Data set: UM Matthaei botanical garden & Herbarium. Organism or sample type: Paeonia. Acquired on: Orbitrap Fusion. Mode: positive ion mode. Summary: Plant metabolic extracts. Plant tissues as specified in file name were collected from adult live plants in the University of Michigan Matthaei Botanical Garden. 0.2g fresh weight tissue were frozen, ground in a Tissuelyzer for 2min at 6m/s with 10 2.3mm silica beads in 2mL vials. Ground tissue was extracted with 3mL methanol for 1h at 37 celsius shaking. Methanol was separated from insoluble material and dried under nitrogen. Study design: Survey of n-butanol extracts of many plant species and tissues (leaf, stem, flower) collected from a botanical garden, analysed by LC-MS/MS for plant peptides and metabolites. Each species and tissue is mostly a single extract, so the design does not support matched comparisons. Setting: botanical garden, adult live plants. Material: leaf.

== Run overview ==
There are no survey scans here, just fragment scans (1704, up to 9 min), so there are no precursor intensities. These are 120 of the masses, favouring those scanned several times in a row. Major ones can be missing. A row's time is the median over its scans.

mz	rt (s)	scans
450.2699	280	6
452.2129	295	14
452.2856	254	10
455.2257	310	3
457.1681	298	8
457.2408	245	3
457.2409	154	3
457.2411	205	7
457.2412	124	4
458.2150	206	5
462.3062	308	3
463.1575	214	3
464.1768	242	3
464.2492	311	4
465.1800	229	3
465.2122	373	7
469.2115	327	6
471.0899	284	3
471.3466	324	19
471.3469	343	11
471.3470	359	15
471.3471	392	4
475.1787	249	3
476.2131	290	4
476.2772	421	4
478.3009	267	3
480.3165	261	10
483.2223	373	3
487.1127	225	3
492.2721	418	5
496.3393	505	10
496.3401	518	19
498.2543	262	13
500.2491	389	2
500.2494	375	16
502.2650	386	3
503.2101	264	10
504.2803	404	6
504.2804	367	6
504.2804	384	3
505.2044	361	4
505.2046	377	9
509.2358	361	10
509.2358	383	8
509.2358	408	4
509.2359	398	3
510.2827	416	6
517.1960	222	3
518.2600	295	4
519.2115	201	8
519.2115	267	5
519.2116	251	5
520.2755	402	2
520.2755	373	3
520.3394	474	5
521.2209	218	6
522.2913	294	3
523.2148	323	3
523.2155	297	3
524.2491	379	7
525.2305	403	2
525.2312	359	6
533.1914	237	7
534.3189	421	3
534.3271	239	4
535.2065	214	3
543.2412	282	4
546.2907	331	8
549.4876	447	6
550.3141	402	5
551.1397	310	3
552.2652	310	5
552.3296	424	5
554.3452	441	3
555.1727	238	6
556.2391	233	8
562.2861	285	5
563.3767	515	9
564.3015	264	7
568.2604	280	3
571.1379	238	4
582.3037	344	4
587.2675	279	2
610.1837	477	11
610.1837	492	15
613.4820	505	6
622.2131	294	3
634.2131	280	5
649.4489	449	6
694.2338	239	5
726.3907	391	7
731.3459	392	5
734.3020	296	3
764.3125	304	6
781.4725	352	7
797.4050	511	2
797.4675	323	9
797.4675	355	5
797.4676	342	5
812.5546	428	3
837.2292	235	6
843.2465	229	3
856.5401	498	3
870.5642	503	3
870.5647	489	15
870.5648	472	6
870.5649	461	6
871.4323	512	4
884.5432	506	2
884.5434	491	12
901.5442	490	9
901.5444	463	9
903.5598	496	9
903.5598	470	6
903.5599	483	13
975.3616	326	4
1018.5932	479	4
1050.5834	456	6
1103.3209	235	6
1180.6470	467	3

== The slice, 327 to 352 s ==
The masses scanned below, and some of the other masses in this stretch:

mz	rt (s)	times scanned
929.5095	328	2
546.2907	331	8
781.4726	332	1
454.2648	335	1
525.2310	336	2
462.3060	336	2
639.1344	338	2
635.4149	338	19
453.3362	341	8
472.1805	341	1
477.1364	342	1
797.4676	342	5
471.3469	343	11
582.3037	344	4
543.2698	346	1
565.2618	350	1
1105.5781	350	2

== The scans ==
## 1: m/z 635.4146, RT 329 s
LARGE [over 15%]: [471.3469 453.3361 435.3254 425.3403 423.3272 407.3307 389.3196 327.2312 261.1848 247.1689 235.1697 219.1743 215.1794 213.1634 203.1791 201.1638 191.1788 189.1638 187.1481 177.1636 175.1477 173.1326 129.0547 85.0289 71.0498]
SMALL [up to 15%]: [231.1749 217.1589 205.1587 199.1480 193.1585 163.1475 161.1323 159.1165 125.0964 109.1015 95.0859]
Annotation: C36H59O9+; most likely C36H58O9 as [M+H]+. No structure assigned. Likely class: Prenol lipids.
Peaks:
  m/z 71.0498 C4H7O+
  m/z 85.0289 C4H5O2+
  m/z 95.0859 C7H11+
  m/z 109.1015 C8H13+
  m/z 125.0964 C8H13O+
  m/z 129.0547 C6H9O3+
  m/z 159.1165 C12H15+
  m/z 161.1323 C12H17+
  m/z 163.1475 C12H19+
  m/z 173.1326 C13H17+
  m/z 175.1477 C13H19+
  m/z 177.1636 C13H21+
  m/z 187.1481 C14H19+
  m/z 189.1638 C14H21+
  m/z 191.1788 C14H23+
  m/z 193.1585 C13H21O+
  m/z 199.1480 C15H19+
  m/z 201.1638 C15H21+
  m/z 203.1791 C15H23+
  m/z 205.1587 C14H21O+
  m/z 213.1634 C16H21+
  m/z 215.1794 C16H23+
  m/z 217.1589 C15H21O+
  m/z 219.1743 C15H23O+
  m/z 231.1749 C16H23O+
  m/z 235.1697 C15H23O2+
  m/z 247.1689 C16H23O2+
  m/z 261.1848 C17H25O2+
  m/z 327.2312 C22H31O2+
  m/z 407.3307 C29H43O+
  m/z 423.3272 C29H43O2+
  m/z 453.3361 C30H45O3+
  m/z 471.3469 C30H47O4+
Chance of each structure for C36H58O9 [M+H]+:
  0.11 CC1OC(OC2C(O)CC3(C)C(CCC4(C)C3CC=C3C5CC(C)(C)CCC5(C(=O)O)CCC34C)C2(C)CO)C(O)C(O)C1O (in silico)
  0.89 something else

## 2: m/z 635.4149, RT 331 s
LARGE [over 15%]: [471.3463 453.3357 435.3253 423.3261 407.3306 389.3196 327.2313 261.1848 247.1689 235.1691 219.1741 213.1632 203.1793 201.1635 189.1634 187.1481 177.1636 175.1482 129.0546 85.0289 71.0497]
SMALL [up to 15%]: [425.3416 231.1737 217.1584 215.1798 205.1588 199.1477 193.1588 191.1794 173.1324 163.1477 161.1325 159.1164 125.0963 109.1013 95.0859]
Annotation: C36H59O9+; most likely C36H58O9 as [M+H]+. No structure assigned. Likely class: Prenol lipids.
Peaks:
  m/z 71.0497 C4H7O+
  m/z 85.0289 C4H5O2+
  m/z 95.0859 C7H11+
  m/z 109.1013 C8H13+
  m/z 125.0963 C8H13O+
  m/z 129.0546 C6H9O3+
  m/z 159.1164 C12H15+
  m/z 161.1325 C12H17+
  m/z 163.1477 C12H19+
  m/z 173.1324 C13H17+
  m/z 175.1482 C13H19+
  m/z 177.1636 C13H21+
  m/z 187.1481 C14H19+
  m/z 189.1634 C14H21+
  m/z 191.1794 C14H23+
  m/z 193.1588 C13H21O+
  m/z 199.1477 C15H19+
  m/z 201.1635 C15H21+
  m/z 203.1793 C15H23+
  m/z 205.1588 C14H21O+
  m/z 213.1632 C16H21+
  m/z 215.1798 C16H23+
  m/z 217.1584 C15H21O+
  m/z 219.1741 C15H23O+
  m/z 231.1737 C16H23O+
  m/z 235.1691 C15H23O2+
  m/z 247.1689 C16H23O2+
  m/z 261.1848 C17H25O2+
  m/z 327.2313 C22H31O2+
  m/z 407.3306 C29H43O+
  m/z 423.3261 C29H43O2+
  m/z 425.3416 C29H45O2+
  m/z 453.3357 C30H45O3+
  m/z 471.3463 C30H47O4+
Chance of each structure for C36H58O9 [M+H]+:
  0.11 CC1OC(OC2C(O)CC3(C)C(CCC4(C)C3CC=C3C5CC(C)(C)CCC5(C(=O)O)CCC34C)C2(C)CO)C(O)C(O)C1O (in silico)
  0.89 something else

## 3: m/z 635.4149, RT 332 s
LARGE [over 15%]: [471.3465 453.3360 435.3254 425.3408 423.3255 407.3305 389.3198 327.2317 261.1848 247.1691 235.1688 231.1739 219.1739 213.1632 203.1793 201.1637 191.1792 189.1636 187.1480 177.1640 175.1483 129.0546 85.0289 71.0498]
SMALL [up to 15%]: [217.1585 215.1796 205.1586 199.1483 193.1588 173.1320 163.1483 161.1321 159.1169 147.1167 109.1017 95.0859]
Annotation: C36H59O9+; most likely C36H58O9 as [M+H]+. No structure assigned. Likely class: Prenol lipids.
Peaks:
  m/z 71.0498 C4H7O+
  m/z 85.0289 C4H5O2+
  m/z 95.0859 C7H11+
  m/z 109.1017 C8H13+
  m/z 129.0546 C6H9O3+
  m/z 147.1167 C11H15+
  m/z 159.1169 C12H15+
  m/z 161.1321 C12H17+
  m/z 163.1483 C12H19+
  m/z 173.1320 C13H17+
  m/z 175.1483 C13H19+
  m/z 177.1640 C13H21+
  m/z 187.1480 C14H19+
  m/z 189.1636 C14H21+
  m/z 191.1792 C14H23+
  m/z 193.1588 C13H21O+
  m/z 199.1483 C15H19+
  m/z 201.1637 C15H21+
  m/z 203.1793 C15H23+
  m/z 205.1586 C14H21O+
  m/z 213.1632 C16H21+
  m/z 215.1796 C16H23+
  m/z 217.1585 C15H21O+
  m/z 219.1739 C15H23O+
  m/z 231.1739 C16H23O+
  m/z 235.1688 C15H23O2+
  m/z 247.1691 C16H23O2+
  m/z 261.1848 C17H25O2+
  m/z 327.2317 C22H31O2+
  m/z 407.3305 C29H43O+
  m/z 423.3255 C29H43O2+
  m/z 425.3408 C29H45O2+
  m/z 453.3360 C30H45O3+
  m/z 471.3465 C30H47O4+
Chance of each structure for C36H58O9 [M+H]+:
  0.11 CC1OC(OC2C(O)CC3(C)C(CCC4(C)C3CC=C3C5CC(C)(C)CCC5(C(=O)O)CCC34C)C2(C)CO)C(O)C(O)C1O (in silico)
  0.89 something else

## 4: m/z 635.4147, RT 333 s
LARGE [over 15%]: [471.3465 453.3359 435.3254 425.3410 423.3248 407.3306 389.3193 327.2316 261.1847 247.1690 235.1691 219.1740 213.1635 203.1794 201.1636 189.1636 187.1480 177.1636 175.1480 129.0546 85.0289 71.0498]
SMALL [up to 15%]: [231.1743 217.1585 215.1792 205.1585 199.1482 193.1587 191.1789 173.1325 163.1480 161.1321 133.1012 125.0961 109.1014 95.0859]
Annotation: C36H59O9+; most likely C36H58O9 as [M+H]+. No structure assigned. Likely class: Prenol lipids.
Peaks:
  m/z 71.0498 C4H7O+
  m/z 85.0289 C4H5O2+
  m/z 95.0859 C7H11+
  m/z 109.1014 C8H13+
  m/z 125.0961 C8H13O+
  m/z 129.0546 C6H9O3+
  m/z 133.1012 C10H13+
  m/z 161.1321 C12H17+
  m/z 163.1480 C12H19+
  m/z 173.1325 C13H17+
  m/z 175.1480 C13H19+
  m/z 177.1636 C13H21+
  m/z 187.1480 C14H19+
  m/z 189.1636 C14H21+
  m/z 191.1789 C14H23+
  m/z 193.1587 C13H21O+
  m/z 199.1482 C15H19+
  m/z 201.1636 C15H21+
  m/z 203.1794 C15H23+
  m/z 205.1585 C14H21O+
  m/z 213.1635 C16H21+
  m/z 215.1792 C16H23+
  m/z 217.1585 C15H21O+
  m/z 219.1740 C15H23O+
  m/z 231.1743 C16H23O+
  m/z 235.1691 C15H23O2+
  m/z 247.1690 C16H23O2+
  m/z 261.1847 C17H25O2+
  m/z 327.2316 C22H31O2+
  m/z 407.3306 C29H43O+
  m/z 425.3410 C29H45O2+
  m/z 453.3359 C30H45O3+
  m/z 471.3465 C30H47O4+
Chance of each structure for C36H58O9 [M+H]+:
  0.11 CC1OC(OC2C(O)CC3(C)C(CCC4(C)C3CC=C3C5CC(C)(C)CCC5(C(=O)O)CCC34C)C2(C)CO)C(O)C(O)C1O (in silico)
  0.89 something else

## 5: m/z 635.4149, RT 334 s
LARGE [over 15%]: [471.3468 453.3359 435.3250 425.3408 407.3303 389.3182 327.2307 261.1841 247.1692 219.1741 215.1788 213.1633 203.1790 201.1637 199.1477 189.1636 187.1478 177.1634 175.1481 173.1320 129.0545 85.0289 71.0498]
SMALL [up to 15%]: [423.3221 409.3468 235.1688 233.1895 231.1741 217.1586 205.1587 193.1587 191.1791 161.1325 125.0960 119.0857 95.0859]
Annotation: C36H59O9+; most likely C36H58O9 as [M+H]+. No structure assigned. Likely class: Prenol lipids.
Peaks:
  m/z 71.0498 C4H7O+
  m/z 85.0289 C4H5O2+
  m/z 95.0859 C7H11+
  m/z 119.0857 C9H11+
  m/z 125.0960 C8H13O+
  m/z 129.0545 C6H9O3+
  m/z 161.1325 C12H17+
  m/z 173.1320 C13H17+
  m/z 175.1481 C13H19+
  m/z 177.1634 C13H21+
  m/z 187.1478 C14H19+
  m/z 189.1636 C14H21+
  m/z 191.1791 C14H23+
  m/z 193.1587 C13H21O+
  m/z 199.1477 C15H19+
  m/z 201.1637 C15H21+
  m/z 203.1790 C15H23+
  m/z 205.1587 C14H21O+
  m/z 213.1633 C16H21+
  m/z 215.1788 C16H23+
  m/z 217.1586 C15H21O+
  m/z 219.1741 C15H23O+
  m/z 231.1741 C16H23O+
  m/z 233.1895 C16H25O+
  m/z 235.1688 C15H23O2+
  m/z 247.1692 C16H23O2+
  m/z 407.3303 C29H43O+
  m/z 409.3468 C29H45O+
  m/z 425.3408 C29H45O2+
  m/z 453.3359 C30H45O3+
  m/z 471.3468 C30H47O4+
Chance of each structure for C36H58O9 [M+H]+:
  0.11 CC1OC(OC2C(O)CC3(C)C(CCC4(C)C3CC=C3C5CC(C)(C)CCC5(C(=O)O)CCC34C)C2(C)CO)C(O)C(O)C1O (in silico)
  0.89 something else

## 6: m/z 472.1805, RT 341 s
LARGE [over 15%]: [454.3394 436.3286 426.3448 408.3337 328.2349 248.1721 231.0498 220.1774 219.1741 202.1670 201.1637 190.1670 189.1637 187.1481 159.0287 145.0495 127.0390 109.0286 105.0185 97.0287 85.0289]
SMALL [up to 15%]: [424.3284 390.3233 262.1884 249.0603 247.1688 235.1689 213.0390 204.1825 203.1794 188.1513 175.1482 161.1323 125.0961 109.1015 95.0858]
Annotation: Best ion formula, uncertain: C21H30NO11+.
Peaks:
  m/z 85.0289 C4H5O2+
  m/z 95.0858 C7H11+
  m/z 97.0287 C5H5O2+
  m/z 105.0185 C3H5O4+
  m/z 109.0286 C6H5O2+
  m/z 109.1015 C8H13+
  m/z 125.0961 C8H13O+
  m/z 127.0390 C6H7O3+
  m/z 145.0495 C6H9O4+
  m/z 159.0287 C6H7O5+
  m/z 161.1323 C12H17+
  m/z 175.1482 C13H19+
  m/z 187.1481 C14H19+
  m/z 189.1637 C14H21+
  m/z 201.1637 C15H21+
  m/z 203.1794 C15H23+
  m/z 213.0390 C9H9O6+
  m/z 219.1741 C15H23O+
  m/z 231.0498 C9H11O7+
  m/z 235.1689 C15H23O2+
  m/z 247.1688 C16H23O2+
  m/z 249.0603 C9H13O8+

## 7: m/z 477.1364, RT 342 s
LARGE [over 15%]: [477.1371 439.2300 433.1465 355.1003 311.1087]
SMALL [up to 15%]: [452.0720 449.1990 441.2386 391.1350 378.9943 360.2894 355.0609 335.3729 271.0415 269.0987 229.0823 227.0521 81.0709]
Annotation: Best ion formula, uncertain: C21H26NaO11+. This scan alone may not settle the call.

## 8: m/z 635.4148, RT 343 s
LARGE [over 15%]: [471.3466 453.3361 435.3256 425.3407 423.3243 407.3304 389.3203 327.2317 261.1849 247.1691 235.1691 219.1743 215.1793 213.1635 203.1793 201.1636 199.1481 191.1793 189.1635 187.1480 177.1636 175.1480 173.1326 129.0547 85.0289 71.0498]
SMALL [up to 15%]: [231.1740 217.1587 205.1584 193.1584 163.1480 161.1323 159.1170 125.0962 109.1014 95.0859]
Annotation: C36H59O9+; most likely C36H58O9 as [M+H]+. No structure assigned. Likely class: Prenol lipids.
Peaks:
  m/z 71.0498 C4H7O+
  m/z 85.0289 C4H5O2+
  m/z 95.0859 C7H11+
  m/z 109.1014 C8H13+
  m/z 125.0962 C8H13O+
  m/z 129.0547 C6H9O3+
  m/z 159.1170 C12H15+
  m/z 161.1323 C12H17+
  m/z 163.1480 C12H19+
  m/z 173.1326 C13H17+
  m/z 175.1480 C13H19+
  m/z 177.1636 C13H21+
  m/z 187.1480 C14H19+
  m/z 189.1635 C14H21+
  m/z 191.1793 C14H23+
  m/z 193.1584 C13H21O+
  m/z 199.1481 C15H19+
  m/z 201.1636 C15H21+
  m/z 203.1793 C15H23+
  m/z 205.1584 C14H21O+
  m/z 213.1635 C16H21+
  m/z 215.1793 C16H23+
  m/z 217.1587 C15H21O+
  m/z 219.1743 C15H23O+
  m/z 231.1740 C16H23O+
  m/z 235.1691 C15H23O2+
  m/z 247.1691 C16H23O2+
  m/z 261.1849 C17H25O2+
  m/z 327.2317 C22H31O2+
  m/z 407.3304 C29H43O+
  m/z 425.3407 C29H45O2+
  m/z 453.3361 C30H45O3+
  m/z 471.3466 C30H47O4+
Chance of each structure for C36H58O9 [M+H]+:
  0.11 CC1OC(OC2C(O)CC3(C)C(CCC4(C)C3CC=C3C5CC(C)(C)CCC5(C(=O)O)CCC34C)C2(C)CO)C(O)C(O)C1O (in silico)
  0.89 something else

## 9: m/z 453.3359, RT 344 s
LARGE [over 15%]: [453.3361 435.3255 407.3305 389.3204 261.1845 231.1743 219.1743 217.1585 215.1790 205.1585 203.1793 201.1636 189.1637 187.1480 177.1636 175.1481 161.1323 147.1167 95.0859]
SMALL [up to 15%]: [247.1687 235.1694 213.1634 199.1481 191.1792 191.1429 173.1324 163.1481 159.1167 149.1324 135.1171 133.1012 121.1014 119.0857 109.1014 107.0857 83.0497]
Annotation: Composition C30H45O3+; not identified further. Likely class: Prenol lipids.
Peaks:
  m/z 83.0497 C5H7O+
  m/z 95.0859 C7H11+
  m/z 107.0857 C8H11+
  m/z 109.1014 C8H13+
  m/z 119.0857 C9H11+
  m/z 121.1014 C9H13+
  m/z 133.1012 C10H13+
  m/z 135.1171 C10H15+
  m/z 147.1167 C11H15+
  m/z 149.1324 C11H17+
  m/z 159.1167 C12H15+
  m/z 161.1323 C12H17+
  m/z 163.1481 C12H19+
  m/z 173.1324 C13H17+
  m/z 175.1481 C13H19+
  m/z 177.1636 C13H21+
  m/z 187.1480 C14H19+
  m/z 189.1637 C14H21+
  m/z 191.1429 C13H19O+
  m/z 191.1792 C14H23+
  m/z 199.1481 C15H19+
  m/z 201.1636 C15H21+
  m/z 203.1793 C15H23+
  m/z 205.1585 C14H21O+
  m/z 213.1634 C16H21+
  m/z 215.1790 C16H23+
  m/z 217.1585 C15H21O+
  m/z 219.1743 C15H23O+
  m/z 231.1743 C16H23O+
  m/z 235.1694 C15H23O2+
  m/z 247.1687 C16H23O2+
  m/z 261.1845 C17H25O2+
  m/z 389.3204 C29H41+ (CH2O2 + H2O lost)
  m/z 407.3305 C29H43O+ (CH2O2 lost)
  m/z 435.3255 C30H43O2+ (H2O lost)
  m/z 453.3361 C30H45O3+ (precursor)

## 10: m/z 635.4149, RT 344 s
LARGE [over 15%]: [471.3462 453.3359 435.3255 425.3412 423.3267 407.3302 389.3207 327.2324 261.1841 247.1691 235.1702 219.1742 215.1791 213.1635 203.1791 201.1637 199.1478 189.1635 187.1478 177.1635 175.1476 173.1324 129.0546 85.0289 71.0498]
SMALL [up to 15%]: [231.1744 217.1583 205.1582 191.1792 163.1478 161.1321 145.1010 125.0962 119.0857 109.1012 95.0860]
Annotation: C36H59O9+; most likely C36H58O9 as [M+H]+. No structure assigned. Likely class: Prenol lipids.
Peaks:
  m/z 71.0498 C4H7O+
  m/z 85.0289 C4H5O2+
  m/z 95.0860 C7H11+
  m/z 109.1012 C8H13+
  m/z 119.0857 C9H11+
  m/z 125.0962 C8H13O+
  m/z 129.0546 C6H9O3+
  m/z 145.1010 C11H13+
  m/z 161.1321 C12H17+
  m/z 163.1478 C12H19+
  m/z 173.1324 C13H17+
  m/z 175.1476 C13H19+
  m/z 177.1635 C13H21+
  m/z 187.1478 C14H19+
  m/z 189.1635 C14H21+
  m/z 191.1792 C14H23+
  m/z 199.1478 C15H19+
  m/z 201.1637 C15H21+
  m/z 203.1791 C15H23+
  m/z 205.1582 C14H21O+
  m/z 213.1635 C16H21+
  m/z 215.1791 C16H23+
  m/z 217.1583 C15H21O+
  m/z 219.1742 C15H23O+
  m/z 231.1744 C16H23O+
  m/z 235.1702 C15H23O2+
  m/z 247.1691 C16H23O2+
  m/z 327.2324 C22H31O2+
  m/z 407.3302 C29H43O+
  m/z 423.3267 C29H43O2+
  m/z 425.3412 C29H45O2+
  m/z 453.3359 C30H45O3+
  m/z 471.3462 C30H47O4+
Chance of each structure for C36H58O9 [M+H]+:
  0.11 CC1OC(OC2C(O)CC3(C)C(CCC4(C)C3CC=C3C5CC(C)(C)CCC5(C(=O)O)CCC34C)C2(C)CO)C(O)C(O)C1O (in silico)
  0.89 something else

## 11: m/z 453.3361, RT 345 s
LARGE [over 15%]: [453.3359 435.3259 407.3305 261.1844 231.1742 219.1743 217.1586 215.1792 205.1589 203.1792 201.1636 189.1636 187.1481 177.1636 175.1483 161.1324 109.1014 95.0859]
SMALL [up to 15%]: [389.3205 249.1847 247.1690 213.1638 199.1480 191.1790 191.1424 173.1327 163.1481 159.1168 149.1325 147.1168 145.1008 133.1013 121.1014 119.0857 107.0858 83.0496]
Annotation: Composition C30H45O3+; not identified further. Likely class: Prenol lipids.
Peaks:
  m/z 83.0496 C5H7O+
  m/z 95.0859 C7H11+
  m/z 107.0858 C8H11+
  m/z 109.1014 C8H13+
  m/z 119.0857 C9H11+
  m/z 121.1014 C9H13+
  m/z 133.1013 C10H13+
  m/z 145.1008 C11H13+
  m/z 147.1168 C11H15+
  m/z 149.1325 C11H17+
  m/z 159.1168 C12H15+
  m/z 161.1324 C12H17+
  m/z 163.1481 C12H19+
  m/z 173.1327 C13H17+
  m/z 175.1483 C13H19+
  m/z 177.1636 C13H21+
  m/z 187.1481 C14H19+
  m/z 189.1636 C14H21+
  m/z 191.1424 C13H19O+
  m/z 191.1790 C14H23+
  m/z 199.1480 C15H19+
  m/z 201.1636 C15H21+
  m/z 203.1792 C15H23+
  m/z 205.1589 C14H21O+
  m/z 213.1638 C16H21+
  m/z 215.1792 C16H23+
  m/z 217.1586 C15H21O+
  m/z 219.1743 C15H23O+
  m/z 231.1742 C16H23O+
  m/z 247.1690 C16H23O2+
  m/z 249.1847 C16H25O2+
  m/z 261.1844 C17H25O2+
  m/z 389.3205 C29H41+ (CH2O2 + H2O lost)
  m/z 407.3305 C29H43O+ (CH2O2 lost)
  m/z 435.3259 C30H43O2+ (H2O lost)
  m/z 453.3359 C30H45O3+ (precursor)

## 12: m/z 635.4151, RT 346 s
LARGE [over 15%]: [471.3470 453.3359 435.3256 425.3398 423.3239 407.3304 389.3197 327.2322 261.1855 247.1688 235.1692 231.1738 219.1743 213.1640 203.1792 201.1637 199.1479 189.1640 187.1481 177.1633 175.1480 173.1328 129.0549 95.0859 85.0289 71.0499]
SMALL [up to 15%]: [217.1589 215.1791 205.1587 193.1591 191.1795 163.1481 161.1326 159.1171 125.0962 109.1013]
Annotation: C36H59O9+; most likely C36H58O9 as [M+H]+. No structure assigned. Likely class: Prenol lipids.
Peaks:
  m/z 71.0499 C4H7O+
  m/z 85.0289 C4H5O2+
  m/z 95.0859 C7H11+
  m/z 109.1013 C8H13+
  m/z 125.0962 C8H13O+
  m/z 129.0549 C6H9O3+
  m/z 159.1171 C12H15+
  m/z 161.1326 C12H17+
  m/z 163.1481 C12H19+
  m/z 173.1328 C13H17+
  m/z 175.1480 C13H19+
  m/z 177.1633 C13H21+
  m/z 187.1481 C14H19+
  m/z 189.1640 C14H21+
  m/z 191.1795 C14H23+
  m/z 193.1591 C13H21O+
  m/z 199.1479 C15H19+
  m/z 201.1637 C15H21+
  m/z 203.1792 C15H23+
  m/z 205.1587 C14H21O+
  m/z 213.1640 C16H21+
  m/z 215.1791 C16H23+
  m/z 217.1589 C15H21O+
  m/z 219.1743 C15H23O+
  m/z 231.1738 C16H23O+
  m/z 235.1692 C15H23O2+
  m/z 247.1688 C16H23O2+
  m/z 261.1855 C17H25O2+
  m/z 327.2322 C22H31O2+
  m/z 407.3304 C29H43O+
  m/z 453.3359 C30H45O3+
  m/z 471.3470 C30H47O4+
Chance of each structure for C36H58O9 [M+H]+:
  0.11 CC1OC(OC2C(O)CC3(C)C(CCC4(C)C3CC=C3C5CC(C)(C)CCC5(C(=O)O)CCC34C)C2(C)CO)C(O)C(O)C1O (in silico)
  0.89 something else

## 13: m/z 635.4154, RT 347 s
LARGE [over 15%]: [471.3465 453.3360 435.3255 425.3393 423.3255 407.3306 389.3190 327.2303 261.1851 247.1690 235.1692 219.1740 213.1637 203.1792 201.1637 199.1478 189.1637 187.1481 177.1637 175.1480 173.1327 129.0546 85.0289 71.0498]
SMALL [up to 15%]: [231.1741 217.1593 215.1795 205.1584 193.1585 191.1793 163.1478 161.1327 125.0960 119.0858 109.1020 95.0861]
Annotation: C36H59O9+; most likely C36H58O9 as [M+H]+. No structure assigned. Likely class: Prenol lipids.
Peaks:
  m/z 71.0498 C4H7O+
  m/z 85.0289 C4H5O2+
  m/z 95.0861 C7H11+
  m/z 109.1020 C8H13+
  m/z 119.0858 C9H11+
  m/z 125.0960 C8H13O+
  m/z 129.0546 C6H9O3+
  m/z 161.1327 C12H17+
  m/z 163.1478 C12H19+
  m/z 173.1327 C13H17+
  m/z 175.1480 C13H19+
  m/z 177.1637 C13H21+
  m/z 187.1481 C14H19+
  m/z 189.1637 C14H21+
  m/z 191.1793 C14H23+
  m/z 193.1585 C13H21O+
  m/z 199.1478 C15H19+
  m/z 201.1637 C15H21+
  m/z 203.1792 C15H23+
  m/z 205.1584 C14H21O+
  m/z 213.1637 C16H21+
  m/z 215.1795 C16H23+
  m/z 217.1593 C15H21O+
  m/z 219.1740 C15H23O+
  m/z 231.1741 C16H23O+
  m/z 235.1692 C15H23O2+
  m/z 247.1690 C16H23O2+
  m/z 261.1851 C17H25O2+
  m/z 407.3306 C29H43O+
  m/z 423.3255 C29H43O2+
  m/z 453.3360 C30H45O3+
  m/z 471.3465 C30H47O4+
Chance of each structure for C36H58O9 [M+H]+:
  0.11 CC1OC(OC2C(O)CC3(C)C(CCC4(C)C3CC=C3C5CC(C)(C)CCC5(C(=O)O)CCC34C)C2(C)CO)C(O)C(O)C1O (in silico)
  0.89 something else

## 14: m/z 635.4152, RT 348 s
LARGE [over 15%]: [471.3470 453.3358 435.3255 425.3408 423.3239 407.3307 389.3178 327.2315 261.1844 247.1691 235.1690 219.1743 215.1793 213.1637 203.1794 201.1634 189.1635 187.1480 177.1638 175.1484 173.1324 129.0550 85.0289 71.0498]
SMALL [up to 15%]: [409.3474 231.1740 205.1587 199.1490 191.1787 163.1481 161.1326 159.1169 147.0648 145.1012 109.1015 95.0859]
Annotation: C36H59O9+; most likely C36H58O9 as [M+H]+. No structure assigned. Likely class: Prenol lipids.
Peaks:
  m/z 71.0498 C4H7O+
  m/z 85.0289 C4H5O2+
  m/z 95.0859 C7H11+
  m/z 109.1015 C8H13+
  m/z 129.0550 C6H9O3+
  m/z 145.1012 C11H13+
  m/z 147.0648 C6H11O4+
  m/z 159.1169 C12H15+
  m/z 161.1326 C12H17+
  m/z 163.1481 C12H19+
  m/z 173.1324 C13H17+
  m/z 175.1484 C13H19+
  m/z 177.1638 C13H21+
  m/z 187.1480 C14H19+
  m/z 189.1635 C14H21+
  m/z 191.1787 C14H23+
  m/z 199.1490 C15H19+
  m/z 201.1634 C15H21+
  m/z 203.1794 C15H23+
  m/z 205.1587 C14H21O+
  m/z 213.1637 C16H21+
  m/z 215.1793 C16H23+
  m/z 219.1743 C15H23O+
  m/z 231.1740 C16H23O+
  m/z 235.1690 C15H23O2+
  m/z 247.1691 C16H23O2+
  m/z 261.1844 C17H25O2+
  m/z 327.2315 C22H31O2+
  m/z 407.3307 C29H43O+
  m/z 409.3474 C29H45O+
  m/z 425.3408 C29H45O2+
  m/z 453.3358 C30H45O3+
  m/z 471.3470 C30H47O4+
Chance of each structure for C36H58O9 [M+H]+:
  0.11 CC1OC(OC2C(O)CC3(C)C(CCC4(C)C3CC=C3C5CC(C)(C)CCC5(C(=O)O)CCC34C)C2(C)CO)C(O)C(O)C1O (in silico)
  0.89 something else

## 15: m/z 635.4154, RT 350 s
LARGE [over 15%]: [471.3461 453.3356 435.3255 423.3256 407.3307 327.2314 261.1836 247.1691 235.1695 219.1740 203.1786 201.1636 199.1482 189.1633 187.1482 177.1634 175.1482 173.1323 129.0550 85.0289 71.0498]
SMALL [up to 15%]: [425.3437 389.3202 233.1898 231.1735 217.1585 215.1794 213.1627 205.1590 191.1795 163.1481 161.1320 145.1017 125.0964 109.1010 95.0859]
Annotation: C36H59O9+; most likely C36H58O9 as [M+H]+. No structure assigned. Likely class: Prenol lipids.
Peaks:
  m/z 71.0498 C4H7O+
  m/z 85.0289 C4H5O2+
  m/z 95.0859 C7H11+
  m/z 109.1010 C8H13+
  m/z 125.0964 C8H13O+
  m/z 129.0550 C6H9O3+
  m/z 145.1017 C11H13+
  m/z 161.1320 C12H17+
  m/z 163.1481 C12H19+
  m/z 173.1323 C13H17+
  m/z 175.1482 C13H19+
  m/z 177.1634 C13H21+
  m/z 187.1482 C14H19+
  m/z 189.1633 C14H21+
  m/z 191.1795 C14H23+
  m/z 199.1482 C15H19+
  m/z 201.1636 C15H21+
  m/z 205.1590 C14H21O+
  m/z 215.1794 C16H23+
  m/z 217.1585 C15H21O+
  m/z 219.1740 C15H23O+
  m/z 233.1898 C16H25O+
  m/z 235.1695 C15H23O2+
  m/z 247.1691 C16H23O2+
  m/z 327.2314 C22H31O2+
  m/z 407.3307 C29H43O+
  m/z 423.3256 C29H43O2+
  m/z 453.3356 C30H45O3+
  m/z 471.3461 C30H47O4+
Chance of each structure for C36H58O9 [M+H]+:
  0.11 CC1OC(OC2C(O)CC3(C)C(CCC4(C)C3CC=C3C5CC(C)(C)CCC5(C(=O)O)CCC34C)C2(C)CO)C(O)C(O)C1O (in silico)
  0.89 something else

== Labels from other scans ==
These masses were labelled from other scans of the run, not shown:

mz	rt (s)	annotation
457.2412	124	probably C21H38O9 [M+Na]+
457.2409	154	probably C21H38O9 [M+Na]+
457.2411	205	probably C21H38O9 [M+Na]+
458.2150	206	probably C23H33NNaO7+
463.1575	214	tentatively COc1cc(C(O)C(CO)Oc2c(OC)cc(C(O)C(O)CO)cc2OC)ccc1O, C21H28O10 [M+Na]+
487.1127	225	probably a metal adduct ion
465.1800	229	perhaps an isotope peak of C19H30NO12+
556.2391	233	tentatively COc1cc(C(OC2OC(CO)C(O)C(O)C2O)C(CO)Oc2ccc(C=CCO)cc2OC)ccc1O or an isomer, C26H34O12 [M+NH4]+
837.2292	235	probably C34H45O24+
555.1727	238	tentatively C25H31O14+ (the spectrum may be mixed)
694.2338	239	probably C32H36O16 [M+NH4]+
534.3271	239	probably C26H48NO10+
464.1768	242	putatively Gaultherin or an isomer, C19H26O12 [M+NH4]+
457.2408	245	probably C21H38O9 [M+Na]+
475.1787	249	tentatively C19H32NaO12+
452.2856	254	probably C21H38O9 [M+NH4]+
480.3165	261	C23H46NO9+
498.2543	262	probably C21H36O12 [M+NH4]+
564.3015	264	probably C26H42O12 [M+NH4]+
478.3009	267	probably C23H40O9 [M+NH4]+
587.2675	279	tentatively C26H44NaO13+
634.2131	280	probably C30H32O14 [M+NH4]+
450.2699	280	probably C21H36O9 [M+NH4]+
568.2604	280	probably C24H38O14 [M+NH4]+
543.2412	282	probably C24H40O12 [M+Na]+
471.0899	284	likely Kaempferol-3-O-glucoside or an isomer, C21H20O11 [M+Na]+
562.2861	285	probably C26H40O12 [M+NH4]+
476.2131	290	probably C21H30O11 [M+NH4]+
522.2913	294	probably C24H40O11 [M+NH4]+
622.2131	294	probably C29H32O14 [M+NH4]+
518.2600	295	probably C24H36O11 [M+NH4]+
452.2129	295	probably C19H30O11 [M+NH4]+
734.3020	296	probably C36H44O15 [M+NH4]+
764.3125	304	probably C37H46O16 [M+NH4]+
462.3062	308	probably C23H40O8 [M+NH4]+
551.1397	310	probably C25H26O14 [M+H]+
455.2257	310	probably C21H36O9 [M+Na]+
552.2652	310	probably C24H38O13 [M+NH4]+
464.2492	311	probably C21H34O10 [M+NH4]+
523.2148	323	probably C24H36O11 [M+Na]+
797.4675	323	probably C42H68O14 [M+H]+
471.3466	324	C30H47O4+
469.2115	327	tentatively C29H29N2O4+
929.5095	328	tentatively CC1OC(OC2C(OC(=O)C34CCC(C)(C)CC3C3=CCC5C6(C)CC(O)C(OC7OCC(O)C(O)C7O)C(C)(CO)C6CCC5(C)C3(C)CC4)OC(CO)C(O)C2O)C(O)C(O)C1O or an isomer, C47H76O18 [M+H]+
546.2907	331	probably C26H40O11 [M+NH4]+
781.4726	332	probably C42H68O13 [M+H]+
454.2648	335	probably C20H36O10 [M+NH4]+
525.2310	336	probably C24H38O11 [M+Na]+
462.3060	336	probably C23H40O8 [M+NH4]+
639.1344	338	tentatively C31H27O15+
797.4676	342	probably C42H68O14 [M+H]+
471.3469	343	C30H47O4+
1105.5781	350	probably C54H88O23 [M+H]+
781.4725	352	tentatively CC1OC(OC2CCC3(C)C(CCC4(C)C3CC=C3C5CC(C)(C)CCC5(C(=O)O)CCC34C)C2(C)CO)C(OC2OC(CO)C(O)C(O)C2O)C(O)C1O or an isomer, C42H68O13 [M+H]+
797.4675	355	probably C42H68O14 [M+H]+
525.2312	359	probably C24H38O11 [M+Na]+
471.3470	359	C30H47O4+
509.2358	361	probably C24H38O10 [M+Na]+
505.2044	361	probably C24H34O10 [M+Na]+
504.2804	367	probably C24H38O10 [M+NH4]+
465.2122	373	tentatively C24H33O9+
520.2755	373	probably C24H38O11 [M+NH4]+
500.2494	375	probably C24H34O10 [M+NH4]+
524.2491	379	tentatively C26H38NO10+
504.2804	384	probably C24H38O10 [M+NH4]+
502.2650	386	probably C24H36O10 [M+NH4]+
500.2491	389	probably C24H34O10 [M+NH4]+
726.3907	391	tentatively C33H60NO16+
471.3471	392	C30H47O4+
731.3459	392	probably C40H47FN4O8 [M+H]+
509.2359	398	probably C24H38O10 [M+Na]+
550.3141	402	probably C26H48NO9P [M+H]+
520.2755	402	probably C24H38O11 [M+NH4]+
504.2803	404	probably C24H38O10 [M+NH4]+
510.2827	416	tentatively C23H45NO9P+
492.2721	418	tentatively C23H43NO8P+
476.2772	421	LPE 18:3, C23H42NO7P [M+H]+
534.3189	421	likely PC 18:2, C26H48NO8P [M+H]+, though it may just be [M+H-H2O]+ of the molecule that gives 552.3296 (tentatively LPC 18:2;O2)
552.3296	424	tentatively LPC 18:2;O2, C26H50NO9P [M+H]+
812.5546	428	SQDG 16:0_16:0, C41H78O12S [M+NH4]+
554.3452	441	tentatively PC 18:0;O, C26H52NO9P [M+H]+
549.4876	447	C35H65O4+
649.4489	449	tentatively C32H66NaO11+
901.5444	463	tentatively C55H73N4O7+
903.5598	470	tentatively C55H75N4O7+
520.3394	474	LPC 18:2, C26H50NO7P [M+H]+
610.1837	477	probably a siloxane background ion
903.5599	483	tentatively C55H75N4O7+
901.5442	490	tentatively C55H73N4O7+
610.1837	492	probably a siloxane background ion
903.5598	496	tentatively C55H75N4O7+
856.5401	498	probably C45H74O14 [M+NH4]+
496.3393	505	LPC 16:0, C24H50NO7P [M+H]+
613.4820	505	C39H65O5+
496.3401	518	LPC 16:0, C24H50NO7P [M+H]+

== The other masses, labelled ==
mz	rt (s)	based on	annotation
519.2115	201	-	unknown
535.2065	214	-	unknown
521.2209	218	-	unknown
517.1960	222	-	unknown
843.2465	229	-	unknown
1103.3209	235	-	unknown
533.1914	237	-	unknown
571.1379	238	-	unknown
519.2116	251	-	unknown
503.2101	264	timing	probably [M+Na]+ of the molecule that gives 498.2543 (C21H36O12)
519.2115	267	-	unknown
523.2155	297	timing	probably [M+Na]+ of the molecule that gives 518.2600 (C24H36O11)
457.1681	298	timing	probably [M+Na]+ of the molecule that gives 452.2129 (C19H30O11)
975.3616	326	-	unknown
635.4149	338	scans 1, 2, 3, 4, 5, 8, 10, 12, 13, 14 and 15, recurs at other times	probably C36H58O9 [M+H]+ (perhaps background, or a peak's tail)
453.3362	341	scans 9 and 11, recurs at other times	C30H45O3+ (perhaps background, or a peak's tail)
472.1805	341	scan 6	tentatively C21H30NO11+
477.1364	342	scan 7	tentatively C21H26NaO11+
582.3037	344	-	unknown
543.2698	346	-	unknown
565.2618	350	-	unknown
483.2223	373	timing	probably [M+H]+ of the molecule that gives 500.2494 (C24H34O10)
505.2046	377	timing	probably [M+Na]+ of the molecule that gives 500.2494 (C24H34O10)
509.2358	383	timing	probably [M+Na]+ of the molecule that gives 504.2804 (C24H38O10)
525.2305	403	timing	probably [M+Na]+ of the molecule that gives 520.2755 (C24H38O11)
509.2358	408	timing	probably [M+Na]+ of the molecule that gives 504.2803 (C24H38O10)
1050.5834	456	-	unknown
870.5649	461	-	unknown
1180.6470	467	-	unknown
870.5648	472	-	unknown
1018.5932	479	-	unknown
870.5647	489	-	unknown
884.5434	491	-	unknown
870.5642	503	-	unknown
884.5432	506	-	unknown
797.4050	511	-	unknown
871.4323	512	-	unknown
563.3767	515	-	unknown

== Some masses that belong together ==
- At 262 s, 2 masses probably come from one molecule, C21H36O12: 498.2543 [M+NH4]+ and 503.2101 [M+Na]+.
- At 295 s, 2 masses probably come from one molecule, C24H36O11: 518.2600 [M+NH4]+ and 523.2155 [M+Na]+.
- At 295 s, 2 masses probably come from one molecule, C19H30O11: 452.2129 [M+NH4]+ and 457.1681 [M+Na]+.
- At 375 s, 3 masses probably come from one molecule, C24H34O10: 500.2494 [M+NH4]+, 483.2223 [M+H]+ and 505.2046 [M+Na]+.
- At 384 s, 2 masses probably come from one molecule, C24H38O10: 504.2804 [M+NH4]+ and 509.2358 [M+Na]+.
- At 402 s, 2 masses probably come from one molecule, C24H38O11: 520.2755 [M+NH4]+ and 525.2305 [M+Na]+.
- At 404 s, 2 masses probably come from one molecule, C24H38O10: 504.2803 [M+NH4]+ and 509.2358 [M+Na]+.